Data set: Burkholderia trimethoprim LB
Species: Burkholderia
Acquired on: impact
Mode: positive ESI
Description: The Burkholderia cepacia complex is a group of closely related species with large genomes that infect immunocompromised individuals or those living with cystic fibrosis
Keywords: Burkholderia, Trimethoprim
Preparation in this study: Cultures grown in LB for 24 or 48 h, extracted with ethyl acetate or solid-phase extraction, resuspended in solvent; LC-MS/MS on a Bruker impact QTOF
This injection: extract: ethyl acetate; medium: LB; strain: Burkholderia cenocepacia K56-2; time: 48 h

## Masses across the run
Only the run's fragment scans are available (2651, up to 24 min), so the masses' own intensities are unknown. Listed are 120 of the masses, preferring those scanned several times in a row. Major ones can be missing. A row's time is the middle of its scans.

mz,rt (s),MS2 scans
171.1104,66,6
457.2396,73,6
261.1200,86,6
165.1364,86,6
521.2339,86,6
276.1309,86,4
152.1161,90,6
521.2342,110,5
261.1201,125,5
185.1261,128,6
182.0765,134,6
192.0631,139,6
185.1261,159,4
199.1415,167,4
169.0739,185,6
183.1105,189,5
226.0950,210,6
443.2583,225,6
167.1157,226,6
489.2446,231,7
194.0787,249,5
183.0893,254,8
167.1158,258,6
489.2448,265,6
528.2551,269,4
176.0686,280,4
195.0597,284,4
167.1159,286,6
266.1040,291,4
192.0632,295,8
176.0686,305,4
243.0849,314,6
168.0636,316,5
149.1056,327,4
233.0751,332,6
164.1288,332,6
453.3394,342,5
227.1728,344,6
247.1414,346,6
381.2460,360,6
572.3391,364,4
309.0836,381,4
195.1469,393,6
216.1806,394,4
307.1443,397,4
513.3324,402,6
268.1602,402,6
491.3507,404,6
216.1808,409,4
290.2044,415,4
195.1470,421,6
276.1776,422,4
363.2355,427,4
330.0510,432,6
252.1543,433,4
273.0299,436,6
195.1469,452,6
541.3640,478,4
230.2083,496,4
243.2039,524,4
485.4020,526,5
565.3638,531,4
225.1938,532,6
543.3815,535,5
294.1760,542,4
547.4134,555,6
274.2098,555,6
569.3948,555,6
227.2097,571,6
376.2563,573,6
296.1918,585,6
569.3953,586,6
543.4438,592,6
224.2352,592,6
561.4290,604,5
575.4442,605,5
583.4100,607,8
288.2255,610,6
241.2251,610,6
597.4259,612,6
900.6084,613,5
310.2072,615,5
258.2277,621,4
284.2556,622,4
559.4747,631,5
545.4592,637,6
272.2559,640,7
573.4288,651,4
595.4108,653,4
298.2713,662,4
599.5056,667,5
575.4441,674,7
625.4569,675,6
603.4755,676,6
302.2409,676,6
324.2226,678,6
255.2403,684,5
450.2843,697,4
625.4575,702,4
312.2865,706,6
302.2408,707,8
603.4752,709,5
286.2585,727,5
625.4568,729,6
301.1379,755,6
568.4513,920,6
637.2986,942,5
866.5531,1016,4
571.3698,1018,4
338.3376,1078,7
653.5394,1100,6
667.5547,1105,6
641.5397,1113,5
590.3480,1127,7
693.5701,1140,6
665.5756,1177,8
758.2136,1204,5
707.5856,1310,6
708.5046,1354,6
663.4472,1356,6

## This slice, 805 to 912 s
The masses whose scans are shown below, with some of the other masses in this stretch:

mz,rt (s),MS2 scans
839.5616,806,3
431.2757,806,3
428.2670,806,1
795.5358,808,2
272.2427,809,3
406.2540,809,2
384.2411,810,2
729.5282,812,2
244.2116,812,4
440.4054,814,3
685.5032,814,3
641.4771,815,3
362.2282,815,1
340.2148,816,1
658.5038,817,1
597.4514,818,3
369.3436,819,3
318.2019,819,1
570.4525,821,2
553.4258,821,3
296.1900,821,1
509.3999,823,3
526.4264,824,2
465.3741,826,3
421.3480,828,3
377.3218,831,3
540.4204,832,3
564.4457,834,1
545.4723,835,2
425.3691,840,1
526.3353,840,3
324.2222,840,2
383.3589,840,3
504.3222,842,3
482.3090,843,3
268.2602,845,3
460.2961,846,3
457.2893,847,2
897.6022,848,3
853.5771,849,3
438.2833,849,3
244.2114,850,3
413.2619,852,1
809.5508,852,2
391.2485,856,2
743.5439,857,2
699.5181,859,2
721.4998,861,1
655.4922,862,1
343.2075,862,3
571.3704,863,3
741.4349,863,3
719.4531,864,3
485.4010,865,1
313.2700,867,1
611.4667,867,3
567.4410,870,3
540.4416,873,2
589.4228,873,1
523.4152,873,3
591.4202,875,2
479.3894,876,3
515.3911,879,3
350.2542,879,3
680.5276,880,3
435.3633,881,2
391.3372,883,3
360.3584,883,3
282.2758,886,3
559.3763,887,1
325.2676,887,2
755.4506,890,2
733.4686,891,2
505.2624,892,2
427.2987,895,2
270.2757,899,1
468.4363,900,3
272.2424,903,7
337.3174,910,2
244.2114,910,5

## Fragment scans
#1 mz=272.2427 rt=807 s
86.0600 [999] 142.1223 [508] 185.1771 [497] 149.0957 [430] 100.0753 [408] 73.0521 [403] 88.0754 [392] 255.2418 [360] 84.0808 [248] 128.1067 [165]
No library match. No confident formula. By mass alone: 84.0808 C5H10N+. Possible markers: 84.0808 (lysine or pipecolate immonium).

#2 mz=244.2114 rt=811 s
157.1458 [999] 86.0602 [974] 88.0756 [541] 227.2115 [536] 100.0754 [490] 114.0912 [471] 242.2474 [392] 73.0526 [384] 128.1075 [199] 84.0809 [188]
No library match. No confident formula. By mass alone: 84.0809 C5H10N+. Possible markers: 84.0809 (lysine or pipecolate immonium).

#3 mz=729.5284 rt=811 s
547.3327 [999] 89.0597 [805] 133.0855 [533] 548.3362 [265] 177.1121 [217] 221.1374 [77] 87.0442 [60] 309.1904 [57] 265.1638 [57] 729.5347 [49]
Ion C37H77O13+, likely [M+H]+ of C37H76O13; structure open. Likely class: Organooxygen compounds.
Candidates for C37H76O13 [M+H]+, with the chance of each: CCCCCCCCCCCC(C)OCCOCCOCCOCCOCCOCCOCCOCCOCCOCCOCCOCCO (in silico), p=12% | CCCCCCCCCCCCCOCCOCCOCCOCCOCCOCCOCCOCCOCCOCCOCCOCCO, p=8% | CCCCCCCC(CCCCC)OCCOCCOCCOCCOCCOCCOCCOCCOCCOCCOCCOCCO, p=4% | CCCCCCC(CCCCC)COCCOCCOCCOCCOCCOCCOCCOCCOCCOCCOCCOCCO, p=3% | something else, p=73%
Peak formulas, by exact mass: 87.0442: C4H7O2+ | 89.0597: C4H9O2+ | 133.0855: C6H13O3+ | 177.1121: C8H17O4+ | 221.1374: C10H21O5+ | 265.1638: C12H25O6+ | 309.1904: C14H29O7+ | 547.3327: C24H51O13+ (C13H26 lost) | 729.5347: precursor

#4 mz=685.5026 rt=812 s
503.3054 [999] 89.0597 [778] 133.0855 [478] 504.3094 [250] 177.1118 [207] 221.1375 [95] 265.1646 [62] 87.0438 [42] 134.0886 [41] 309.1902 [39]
Ion formula probably C35H73O12+. This scan alone may not settle the call.
Candidates for C35H72O12 [M+H]+, with the chance of each: CCCCCCCCCCCCCOCCOCCOCCOCCOCCOCCOCCOCCOCCOCCOCCO, p=8% | CCCCCCCCCCCC(C)OCCOCCOCCOCCOCCOCCOCCOCCOCCOCCOCCO (in silico), p=5% | something else, p=87%
Peak formulas, by exact mass: 87.0438: C4H7O2+ | 89.0597: C4H9O2+ | 133.0855: C6H13O3+ | 177.1118: C8H17O4+ | 221.1375: C10H21O5+ | 265.1646: C12H25O6+ | 503.3054: C22H47O12+ (C13H26 lost)

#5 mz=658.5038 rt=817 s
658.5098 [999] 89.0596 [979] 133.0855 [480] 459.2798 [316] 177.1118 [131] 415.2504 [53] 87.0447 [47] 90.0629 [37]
Ion C33H72NO11+, likely [M+NH4]+ of C33H68O11; structure open. Likely class: Organooxygen compounds.
Candidates for C33H68O11 [M+NH4]+, with the chance of each: C13-Alcohol-10-ethoxylate, CCCCCCCCCCCCCOCCOCCOCCOCCOCCOCCOCCOCCOCCOCCO, p=23% | CCCCCCCCCCCC(C)OCCOCCOCCOCCOCCOCCOCCOCCOCCOCCO, p=20% | CC(C)CCCCCCCCCCOCCOCCOCCOCCOCCOCCOCCOCCOCCOCCO, p=5% | something else, p=52%
Peak formulas, by exact mass: 87.0447: C4H7O2+ | 89.0596: C4H9O2+ | 133.0855: C6H13O3+ | 177.1118: C8H17O4+ | 415.2504: C18H39O10+ | 459.2798: C20H43O11+ (C13H29N lost) | 658.5098: precursor

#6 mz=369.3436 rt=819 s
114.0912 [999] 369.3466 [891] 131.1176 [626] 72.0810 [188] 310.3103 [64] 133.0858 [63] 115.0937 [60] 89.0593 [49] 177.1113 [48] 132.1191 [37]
[M+H]+ of C22H44N2O2; a weak lead is CCCCCCCCCCCCCCCC(=O)NCCCCNC(C)=O or something close to it. This structure is predicted, not taken from a compound database. Likely class: Carboximidic acids and derivatives.
Peak formulas, by exact mass: 72.0810: C4H10N+ | 114.0912: C6H12NO+ | 131.1176: C6H15N2O+ | 310.3103: C20H40NO+ (C2H5NO lost) | 369.3466: precursor

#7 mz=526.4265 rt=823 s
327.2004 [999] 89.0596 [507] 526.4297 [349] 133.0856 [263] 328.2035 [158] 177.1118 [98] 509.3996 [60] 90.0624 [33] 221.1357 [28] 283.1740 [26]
Ion C27H60NO8+, likely [M+NH4]+ of C27H56O8; structure open. Likely class: Organooxygen compounds.
Peak formulas, by exact mass: 327.2004: C14H31O8+ (C13H29N lost) | 526.4297: precursor

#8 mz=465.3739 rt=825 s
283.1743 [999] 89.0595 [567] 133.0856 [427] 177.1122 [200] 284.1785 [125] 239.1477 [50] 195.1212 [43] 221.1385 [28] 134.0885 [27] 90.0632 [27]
Ion C25H53O7+, likely [M+H]+ of C25H52O7; structure open. This scan alone may not settle the call.
Candidates for C25H52O7 [M+H]+, with the chance of each: CCCCCCCCCCCCCOCCOCCOCCOCCOCCOCCO, p=31% | CC(C)CCCCCCCCCCOCCOCCOCCOCCOCCOCCO, p=12% | something else, p=57%
Peak formulas, by exact mass: 195.1212: C8H19O5+ | 239.1477: C10H23O6+ | 283.1743: C12H27O7+ (C13H26 lost)

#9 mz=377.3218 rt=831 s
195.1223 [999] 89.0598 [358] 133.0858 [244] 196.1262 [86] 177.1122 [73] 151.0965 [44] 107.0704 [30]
[M+H]+ of C21H44O5; a weak lead is 2-[2-[2-(2-tridecoxyethoxy)ethoxy]ethoxy]ethanol, CCCCCCCCCCCCCOCCOCCOCCOCCO or something close to it. Likely class: Organooxygen compounds.
Peak formulas, by exact mass: 151.0965: C6H15O4+ | 195.1223: C8H19O5+ (C13H26 lost)

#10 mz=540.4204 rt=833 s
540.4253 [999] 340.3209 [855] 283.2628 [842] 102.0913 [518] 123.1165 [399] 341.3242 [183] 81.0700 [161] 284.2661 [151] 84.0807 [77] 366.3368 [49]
Ion C31H58NO6+, likely [M+H]+ of C31H57NO6; structure open.
Candidates for C31H57NO6 [M+H]+, with the chance of each: CCCCCCCCCCCCCCCC(=O)OCCN1C(C)(C)CC(OC(=O)CCC(=O)O)CC1(C)C (in silico), p=18% | something else, p=82%
Peak formulas, by exact mass: 81.0700: C6H9+ | 84.0807: C5H10N+ | 102.0913: C5H12NO+ | 123.1165: C9H15+ | 283.2628: C18H35O2+ | 340.3209: C21H42NO2+ | 366.3368: C23H44NO2+ (C8H14O4 lost) | 540.4253: precursor

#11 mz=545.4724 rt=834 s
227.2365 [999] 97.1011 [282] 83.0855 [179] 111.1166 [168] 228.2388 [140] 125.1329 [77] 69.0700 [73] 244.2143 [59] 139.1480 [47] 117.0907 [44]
Ion formula probably C32H65O6+. This ion alone may not settle the call.
Peak formulas, by exact mass: 69.0700: C5H9+ | 83.0855: C6H11+ | 97.1011: C7H13+ | 111.1166: C8H15+ | 117.0907: C6H13O2+ | 125.1329: C9H17+ | 139.1480: C10H19+ | 227.2365: C15H31O+

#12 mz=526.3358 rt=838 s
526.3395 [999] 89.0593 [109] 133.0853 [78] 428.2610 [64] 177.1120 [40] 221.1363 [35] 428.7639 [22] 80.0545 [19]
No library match. Ranked ion formulas (unconfirmed): C28H48NO8+ 0.36. By mass alone: 89.0593 C4H9O2+. Possible markers: 89.0593 (polyethylene glycol unit).

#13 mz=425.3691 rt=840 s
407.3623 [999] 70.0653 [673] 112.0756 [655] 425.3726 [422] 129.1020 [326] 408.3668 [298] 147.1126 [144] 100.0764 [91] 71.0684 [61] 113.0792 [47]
Ion C25H49N2O3+, likely [M+H]+ of C25H48N2O3; structure open. This scan alone may not settle the call.
Peak formulas, by exact mass: 70.0653: C4H8N+ | 100.0764: C5H10NO+ | 112.0756: C6H10NO+ | 129.1020: C6H13N2O+ | 147.1126: C6H15N2O2+ | 407.3623: C25H47N2O2+ (H2O lost) | 425.3726: precursor

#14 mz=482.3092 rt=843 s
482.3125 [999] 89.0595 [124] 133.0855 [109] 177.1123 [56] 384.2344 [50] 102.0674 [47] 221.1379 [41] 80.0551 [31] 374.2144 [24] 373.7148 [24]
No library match. No confident formula. By mass alone: 89.0595 C4H9O2+. Possible markers: 89.0595 (polyethylene glycol unit).

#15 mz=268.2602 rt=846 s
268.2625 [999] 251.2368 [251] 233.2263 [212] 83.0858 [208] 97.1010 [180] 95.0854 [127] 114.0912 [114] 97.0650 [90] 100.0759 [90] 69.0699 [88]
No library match. No confident formula.

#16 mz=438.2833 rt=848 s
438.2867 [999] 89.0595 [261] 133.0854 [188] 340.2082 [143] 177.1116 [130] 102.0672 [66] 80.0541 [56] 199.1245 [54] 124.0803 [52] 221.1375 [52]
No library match. No confident formula. By mass alone: 89.0595 C4H9O2+. Possible markers: 89.0595 (polyethylene glycol unit).

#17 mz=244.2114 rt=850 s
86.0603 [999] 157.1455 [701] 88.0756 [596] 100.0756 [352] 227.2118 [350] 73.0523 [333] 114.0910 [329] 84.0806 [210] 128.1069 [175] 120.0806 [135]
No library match. No confident formula. By mass alone: 84.0806 C5H10N+. Possible markers: 84.0806 (lysine or pipecolate immonium).

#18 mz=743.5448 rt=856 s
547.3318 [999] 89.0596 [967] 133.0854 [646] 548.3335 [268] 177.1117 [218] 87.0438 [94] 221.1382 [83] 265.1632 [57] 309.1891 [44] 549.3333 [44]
Ion C38H79O13+, likely [M+H]+ of C38H78O13; structure open. Likely class: Organooxygen compounds.
Peak formulas, by exact mass: 87.0438: C4H7O2+ | 89.0596: C4H9O2+ | 133.0854: C6H13O3+ | 177.1117: C8H17O4+ | 221.1382: C10H21O5+ | 265.1632: C12H25O6+ | 309.1891: C14H29O7+ | 547.3318: C24H51O13+ (C14H28 lost)

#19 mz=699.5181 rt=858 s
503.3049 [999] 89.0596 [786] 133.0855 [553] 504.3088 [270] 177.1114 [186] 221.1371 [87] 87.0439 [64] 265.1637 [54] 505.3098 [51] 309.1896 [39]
Ion C36H75O12+, likely [M+H]+ of C36H74O12; structure open. Likely class: Organooxygen compounds.
Candidates for C36H74O12 [M+H]+, with the chance of each: CCCCCCCCCCCCCCOCCOCCOCCOCCOCCOCCOCCOCCOCCOCCOCCO, p=33% | something else, p=67%
Peak formulas, by exact mass: 87.0439: C4H7O2+ | 89.0596: C4H9O2+ | 133.0855: C6H13O3+ | 177.1114: C8H17O4+ | 221.1371: C10H21O5+ | 265.1637: C12H25O6+ | 503.3049: C22H47O12+ (C14H28 lost)

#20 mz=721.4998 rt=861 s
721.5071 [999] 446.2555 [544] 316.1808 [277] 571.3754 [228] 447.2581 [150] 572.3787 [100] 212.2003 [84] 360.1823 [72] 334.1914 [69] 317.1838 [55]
Elutes with scan 19, and together they fit one molecule, C36H74O12, as [M+H]+ there and [M+Na]+ here. So this ion is probably C36H74NaO12+.

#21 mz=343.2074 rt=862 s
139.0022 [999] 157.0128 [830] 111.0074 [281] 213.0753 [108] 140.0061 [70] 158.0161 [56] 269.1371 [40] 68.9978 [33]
[M+H]+ of C18H30O6; best candidate, uncertain: tributyl (Z)-prop-1-ene-1,2,3-tricarboxylate, CCCCOC(=O)C=C(CC(=O)OCCCC)C(=O)OCCCC.
Candidates for C18H30O6 [M+H]+, with the chance of each: tributyl (Z)-prop-1-ene-1,2,3-tricarboxylate, CCCCOC(=O)C=C(CC(=O)OCCCC)C(=O)OCCCC, p=54% | something else, p=46%
Peak formulas, by exact mass: 111.0074: C5H3O3+ | 157.0128: C6H5O5+ (C12H26O lost) | 213.0753: C10H13O5+ (C8H18O lost) | 269.1371: C14H21O5+ (C4H10O lost)

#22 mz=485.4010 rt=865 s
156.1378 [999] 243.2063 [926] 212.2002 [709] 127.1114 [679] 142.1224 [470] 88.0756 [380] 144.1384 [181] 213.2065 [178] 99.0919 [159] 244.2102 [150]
Ion formula probably C26H53N4O4+.
Peak formulas, by exact mass: 88.0756: C4H10NO+ | 99.0919: C5H11N2+ | 127.1114: C8H15O+ | 142.1224: C8H16NO+ | 144.1384: C8H18NO+ | 156.1378: C9H18NO+ | 212.2002: C13H26NO+ | 243.2063: C13H27N2O2+

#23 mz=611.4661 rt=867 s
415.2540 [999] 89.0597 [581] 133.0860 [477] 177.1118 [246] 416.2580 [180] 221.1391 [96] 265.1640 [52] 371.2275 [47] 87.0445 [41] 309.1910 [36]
Ion formula probably C32H67O10+.
Candidates for C32H66O10 [M+H]+, with the chance of each: CCCCCCCCCCCCCCOCCOCCOCCOCCOCCOCCOCCOCCOCCO, p=35% | something else, p=65%
Peak formulas, by exact mass: 87.0445: C4H7O2+ | 89.0597: C4H9O2+ | 133.0860: C6H13O3+ | 177.1118: C8H17O4+ | 221.1391: C10H21O5+ | 265.1640: C12H25O6+ | 371.2275: C16H35O9+ | 415.2540: C18H39O10+ (C14H28 lost)

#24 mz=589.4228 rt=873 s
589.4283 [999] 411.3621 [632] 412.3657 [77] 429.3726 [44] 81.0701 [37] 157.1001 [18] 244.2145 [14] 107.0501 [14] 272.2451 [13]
Ion C30H62NaO9+, likely [M+Na]+ of C30H62O9; structure open. This ion alone may not settle the call.
Peak formulas, by exact mass: 81.0701: C6H9+ | 589.4283: precursor

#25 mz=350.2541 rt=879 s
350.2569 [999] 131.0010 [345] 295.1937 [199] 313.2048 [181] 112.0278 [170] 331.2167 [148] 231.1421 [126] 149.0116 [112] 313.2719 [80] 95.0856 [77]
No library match. No confident formula. By mass alone: 95.0856 C7H11+.

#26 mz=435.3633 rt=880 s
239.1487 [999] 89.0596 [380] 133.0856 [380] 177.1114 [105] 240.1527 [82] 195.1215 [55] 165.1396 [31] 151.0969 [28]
[M+H]+ of C24H50O6; a weak lead is CCCCCCCCCCCCCCOCCOCCOCCOCCOCCO or something close to it. Likely class: Organooxygen compounds.
Peak formulas, by exact mass: 195.1215: C8H19O5+ | 239.1487: C10H23O6+ (C14H28 lost)

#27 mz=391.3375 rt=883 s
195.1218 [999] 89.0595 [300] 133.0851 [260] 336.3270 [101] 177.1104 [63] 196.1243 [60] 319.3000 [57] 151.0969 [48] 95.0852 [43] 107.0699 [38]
[M+H]+ of C22H46O5; a weak lead is 2-[2-[2-(2-tetradecoxyethoxy)ethoxy]ethoxy]ethanol, CCCCCCCCCCCCCCOCCOCCOCCOCCO or something close to it. Likely class: Organooxygen compounds.
Peak formulas, by exact mass: 95.0852: C7H11+ | 151.0969: C6H15O4+ | 195.1218: C8H19O5+ (C14H28 lost) | 319.3000: C22H39O+

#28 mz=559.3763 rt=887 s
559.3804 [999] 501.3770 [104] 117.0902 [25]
Ion C28H56NaO9+, likely [M+Na]+ of C28H56O9; structure open. This scan alone may not settle the call.
Candidates for C28H56O9 [M+Na]+, with the chance of each: CCCCCCCCCCCCCCOCCOCCOCCOCCOCCOCCOCC(=O)O, p=33% | CCCCCCCCCCCCC(C)OCCOCCOCCOCCOCCOCCOCC(=O)O, p=4% | something else, p=63%
Peak formulas, by exact mass: 117.0902: C6H13O2+ | 559.3804: precursor

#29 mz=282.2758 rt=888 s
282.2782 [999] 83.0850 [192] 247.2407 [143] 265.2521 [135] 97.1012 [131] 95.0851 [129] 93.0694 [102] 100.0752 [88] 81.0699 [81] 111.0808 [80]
Ion C18H36NO+, likely [M+H]+ of C18H35NO; structure open. Likely class: Fatty Acyls.
Peak formulas, by exact mass: 81.0699: C6H9+ | 83.0850: C6H11+ (C12H25NO lost) | 93.0694: C7H9+ | 95.0851: C7H11+ (C11H25NO lost) | 97.1012: C7H13+ (C11H23NO lost) | 100.0752: C5H10NO+ (C13H26 lost) | 111.0808: C7H11O+ (C11H25N lost) | 247.2407: C18H31+ (H2O + NH3 lost) | 265.2521: C18H33O+ (NH3 lost) | 282.2782: precursor

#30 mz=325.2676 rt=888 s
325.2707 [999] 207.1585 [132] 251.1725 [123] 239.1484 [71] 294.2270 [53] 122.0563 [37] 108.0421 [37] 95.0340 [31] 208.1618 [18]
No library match. No confident formula. Neutral losses: CH5N to 294.2270. By mass alone: 95.0340 C3H3N4+.

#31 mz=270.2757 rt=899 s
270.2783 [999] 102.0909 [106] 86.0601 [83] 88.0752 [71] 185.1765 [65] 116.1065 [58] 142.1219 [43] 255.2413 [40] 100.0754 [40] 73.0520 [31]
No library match. No confident formula.

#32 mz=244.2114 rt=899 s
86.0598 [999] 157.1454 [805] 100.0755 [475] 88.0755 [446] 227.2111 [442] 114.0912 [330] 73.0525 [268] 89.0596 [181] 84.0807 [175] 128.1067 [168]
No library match. No confident formula. By mass alone: 84.0807 C5H10N+. Possible markers: 84.0807 (lysine or pipecolate immonium).

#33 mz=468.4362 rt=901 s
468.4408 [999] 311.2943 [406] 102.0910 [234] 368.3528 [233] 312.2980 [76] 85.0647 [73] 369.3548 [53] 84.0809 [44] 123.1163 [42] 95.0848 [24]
[M+H]+ of C29H57NO3; a weak lead is CCCCCCCCCCCCCCCCCC(=O)OCCN1C(C)(C)CC(O)CC1(C)C or something close to it. Likely class: Fatty Acyls.
Peak formulas, by exact mass: 84.0809: C5H10N+ | 85.0647: C5H9O+ | 95.0848: C7H11+ | 102.0910: C5H12NO+ | 123.1163: C9H15+ | 311.2943: C20H39O2+ (C9H19NO lost) | 368.3528: C23H46NO2+ (C6H12O lost) | 468.4408: precursor

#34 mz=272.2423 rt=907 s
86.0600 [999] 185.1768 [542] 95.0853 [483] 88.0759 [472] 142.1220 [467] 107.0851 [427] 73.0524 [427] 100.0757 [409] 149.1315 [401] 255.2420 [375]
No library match. No confident formula.

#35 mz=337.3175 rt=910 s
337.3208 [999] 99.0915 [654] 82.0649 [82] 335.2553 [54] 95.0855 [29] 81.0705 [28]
Ion formula probably C21H41N2O+.
Peak formulas, by exact mass: 81.0705: C6H9+ | 82.0649: C5H8N+ | 95.0855: C7H11+ | 99.0915: C5H11N2+ | 337.3208: precursor

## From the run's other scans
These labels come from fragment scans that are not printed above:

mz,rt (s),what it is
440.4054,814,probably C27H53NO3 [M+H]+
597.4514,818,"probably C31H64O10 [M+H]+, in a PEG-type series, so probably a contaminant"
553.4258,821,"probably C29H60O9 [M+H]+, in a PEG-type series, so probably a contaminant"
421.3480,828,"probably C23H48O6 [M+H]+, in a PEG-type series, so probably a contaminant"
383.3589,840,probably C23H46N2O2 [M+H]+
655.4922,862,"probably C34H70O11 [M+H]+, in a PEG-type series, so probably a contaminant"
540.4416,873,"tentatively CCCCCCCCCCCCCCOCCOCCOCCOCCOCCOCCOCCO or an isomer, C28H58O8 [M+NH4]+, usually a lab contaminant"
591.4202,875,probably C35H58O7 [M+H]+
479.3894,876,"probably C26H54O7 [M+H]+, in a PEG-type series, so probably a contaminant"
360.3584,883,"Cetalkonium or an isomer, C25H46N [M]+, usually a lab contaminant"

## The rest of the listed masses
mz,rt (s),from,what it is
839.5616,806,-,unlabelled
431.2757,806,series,"likely an ethoxylated polymer, in a series 44.026 Da apart in neutral mass"
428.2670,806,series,"likely an ethoxylated polymer, in a series 44.026 Da apart in neutral mass"
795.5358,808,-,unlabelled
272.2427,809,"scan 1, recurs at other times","unlabelled (perhaps background, or a peak's tail)"
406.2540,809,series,"likely an ethoxylated polymer, in a series 44.026 Da apart in neutral mass"
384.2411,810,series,"likely an ethoxylated polymer, in a series 44.026 Da apart in neutral mass"
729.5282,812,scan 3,"probably C37H76O13 [M+H]+, in a PEG-type series, so probably a contaminant"
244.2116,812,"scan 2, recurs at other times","unlabelled (perhaps background, or a peak's tail)"
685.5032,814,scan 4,"tentatively C35H73O12+, in a PEG-type series, so probably a contaminant"
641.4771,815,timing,probably [M+H]+ of the molecule that gives 658.5038 (C33H68O11)
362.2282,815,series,"likely an ethoxylated polymer, in a series 44.026 Da apart in neutral mass"
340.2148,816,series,"likely an ethoxylated polymer, in a series 44.026 Da apart in neutral mass"
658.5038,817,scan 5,probably C33H68O11 [M+NH4]+
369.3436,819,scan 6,"tentatively CCCCCCCCCCCCCCCC(=O)NCCCCNC(C)=O or an isomer, C22H44N2O2 [M+H]+"
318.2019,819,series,"likely an ethoxylated polymer, in a series 44.026 Da apart in neutral mass"
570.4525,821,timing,"probably [M+NH4]+ of the molecule that gives 553.4258 (C29H60O9), in a PEG-type series, so probably a contaminant"
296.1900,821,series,"likely an ethoxylated polymer, in a series 44.026 Da apart in neutral mass"
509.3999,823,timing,probably [M+H]+ of the molecule that gives 526.4264 (C27H56O8)
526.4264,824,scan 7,probably C27H56O8 [M+NH4]+
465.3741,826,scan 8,"probably C25H52O7 [M+H]+, in a PEG-type series, so probably a contaminant"
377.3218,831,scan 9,"tentatively 2-[2-[2-(2-tridecoxyethoxy)ethoxy]ethoxy]ethanol or an isomer, C21H44O5 [M+H]+, usually a lab contaminant"
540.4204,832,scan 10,probably C31H57NO6 [M+H]+
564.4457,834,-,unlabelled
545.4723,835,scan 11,tentatively C32H65O6+
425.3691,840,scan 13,probably C25H48N2O3 [M+H]+
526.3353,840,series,"likely an ethoxylated polymer, in a series 44.026 Da apart in neutral mass"
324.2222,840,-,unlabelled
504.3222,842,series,"likely an ethoxylated polymer, in a series 44.026 Da apart in neutral mass"
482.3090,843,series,"likely an ethoxylated polymer, in a series 44.026 Da apart in neutral mass"
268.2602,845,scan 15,unlabelled
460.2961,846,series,"likely an ethoxylated polymer, in a series 44.026 Da apart in neutral mass"
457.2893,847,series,"likely an ethoxylated polymer, in a series 44.026 Da apart in neutral mass"
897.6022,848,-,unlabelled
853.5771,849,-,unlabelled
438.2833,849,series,"likely an ethoxylated polymer, in a series 44.026 Da apart in neutral mass"
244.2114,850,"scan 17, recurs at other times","unlabelled (perhaps background, or a peak's tail)"
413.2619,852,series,"likely an ethoxylated polymer, in a series 44.026 Da apart in neutral mass"
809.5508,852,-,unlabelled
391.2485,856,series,"likely an ethoxylated polymer, in a series 44.026 Da apart in neutral mass"
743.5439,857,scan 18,"probably C38H78O13 [M+H]+, in a PEG-type series, so probably a contaminant"
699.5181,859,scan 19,"probably C36H74O12 [M+H]+, in a PEG-type series, so probably a contaminant"
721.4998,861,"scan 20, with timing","probably [M+Na]+ of the molecule that gives 699.5181 (C36H74O12), in a PEG-type series, so probably a contaminant"
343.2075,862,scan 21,"tentatively tributyl (Z)-prop-1-ene-1,2,3-tricarboxylate, C18H30O6 [M+H]+, usually a lab contaminant"
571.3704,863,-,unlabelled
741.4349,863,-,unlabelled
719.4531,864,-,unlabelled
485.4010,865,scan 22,tentatively C26H53N4O4+
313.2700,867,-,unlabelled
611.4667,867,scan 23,"tentatively C32H67O10+, in a PEG-type series, so probably a contaminant"
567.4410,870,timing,probably [M+H]+ of the molecule that gives 589.4228 (C30H62O9)
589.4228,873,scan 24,probably C30H62O9 [M+Na]+
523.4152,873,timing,"probably [M+H]+ of the molecule that gives 540.4416 (tentatively CCCCCCCCCCCCCCOCCOCCOCCOCCOCCOCCOCCO or an isomer), usually a lab contaminant"
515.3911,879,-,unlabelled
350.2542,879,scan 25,unlabelled
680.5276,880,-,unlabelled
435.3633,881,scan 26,"tentatively CCCCCCCCCCCCCCOCCOCCOCCOCCOCCO or an isomer, C24H50O6 [M+H]+, usually a lab contaminant"
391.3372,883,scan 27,"tentatively 2-[2-[2-(2-tetradecoxyethoxy)ethoxy]ethoxy]ethanol or an isomer, C22H46O5 [M+H]+, usually a lab contaminant"
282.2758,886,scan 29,probably C18H35NO [M+H]+
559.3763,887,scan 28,probably C28H56O9 [M+Na]+
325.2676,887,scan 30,unlabelled
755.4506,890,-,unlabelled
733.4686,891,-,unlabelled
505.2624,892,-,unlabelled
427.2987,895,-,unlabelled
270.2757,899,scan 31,unlabelled
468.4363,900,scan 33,"tentatively CCCCCCCCCCCCCCCCCC(=O)OCCN1C(C)(C)CC(O)CC1(C)C or an isomer, C29H57NO3 [M+H]+, usually a lab contaminant"
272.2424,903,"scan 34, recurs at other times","unlabelled (perhaps background, or a peak's tail)"
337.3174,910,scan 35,tentatively C21H41N2O+
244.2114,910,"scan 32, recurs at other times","unlabelled (perhaps background, or a peak's tail)"

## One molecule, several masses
- At 817 s, 2 masses probably come from one molecule, C33H68O11: 658.5038 [M+NH4]+ and 641.4771 [M+H]+.
- At 821 s, 2 masses probably come from one molecule, C29H60O9, in a PEG-type series, so probably a contaminant: 553.4258 [M+H]+ and 570.4525 [M+NH4]+.
- At 824 s, 2 masses probably come from one molecule, C27H56O8: 526.4264 [M+NH4]+ and 509.3999 [M+H]+.
- At 859 s, 2 masses probably come from one molecule, C36H74O12, in a PEG-type series, so probably a contaminant: 699.5181 [M+H]+ and 721.4998 [M+Na]+.
- At 873 s, 2 masses probably come from one molecule, tentatively CCCCCCCCCCCCCCOCCOCCOCCOCCOCCOCCOCCO or an isomer (C28H58O8), usually a lab contaminant: 540.4416 [M+NH4]+ and 523.4152 [M+H]+.
- At 873 s, 2 masses probably come from one molecule, C30H62O9: 589.4228 [M+Na]+ and 567.4410 [M+H]+.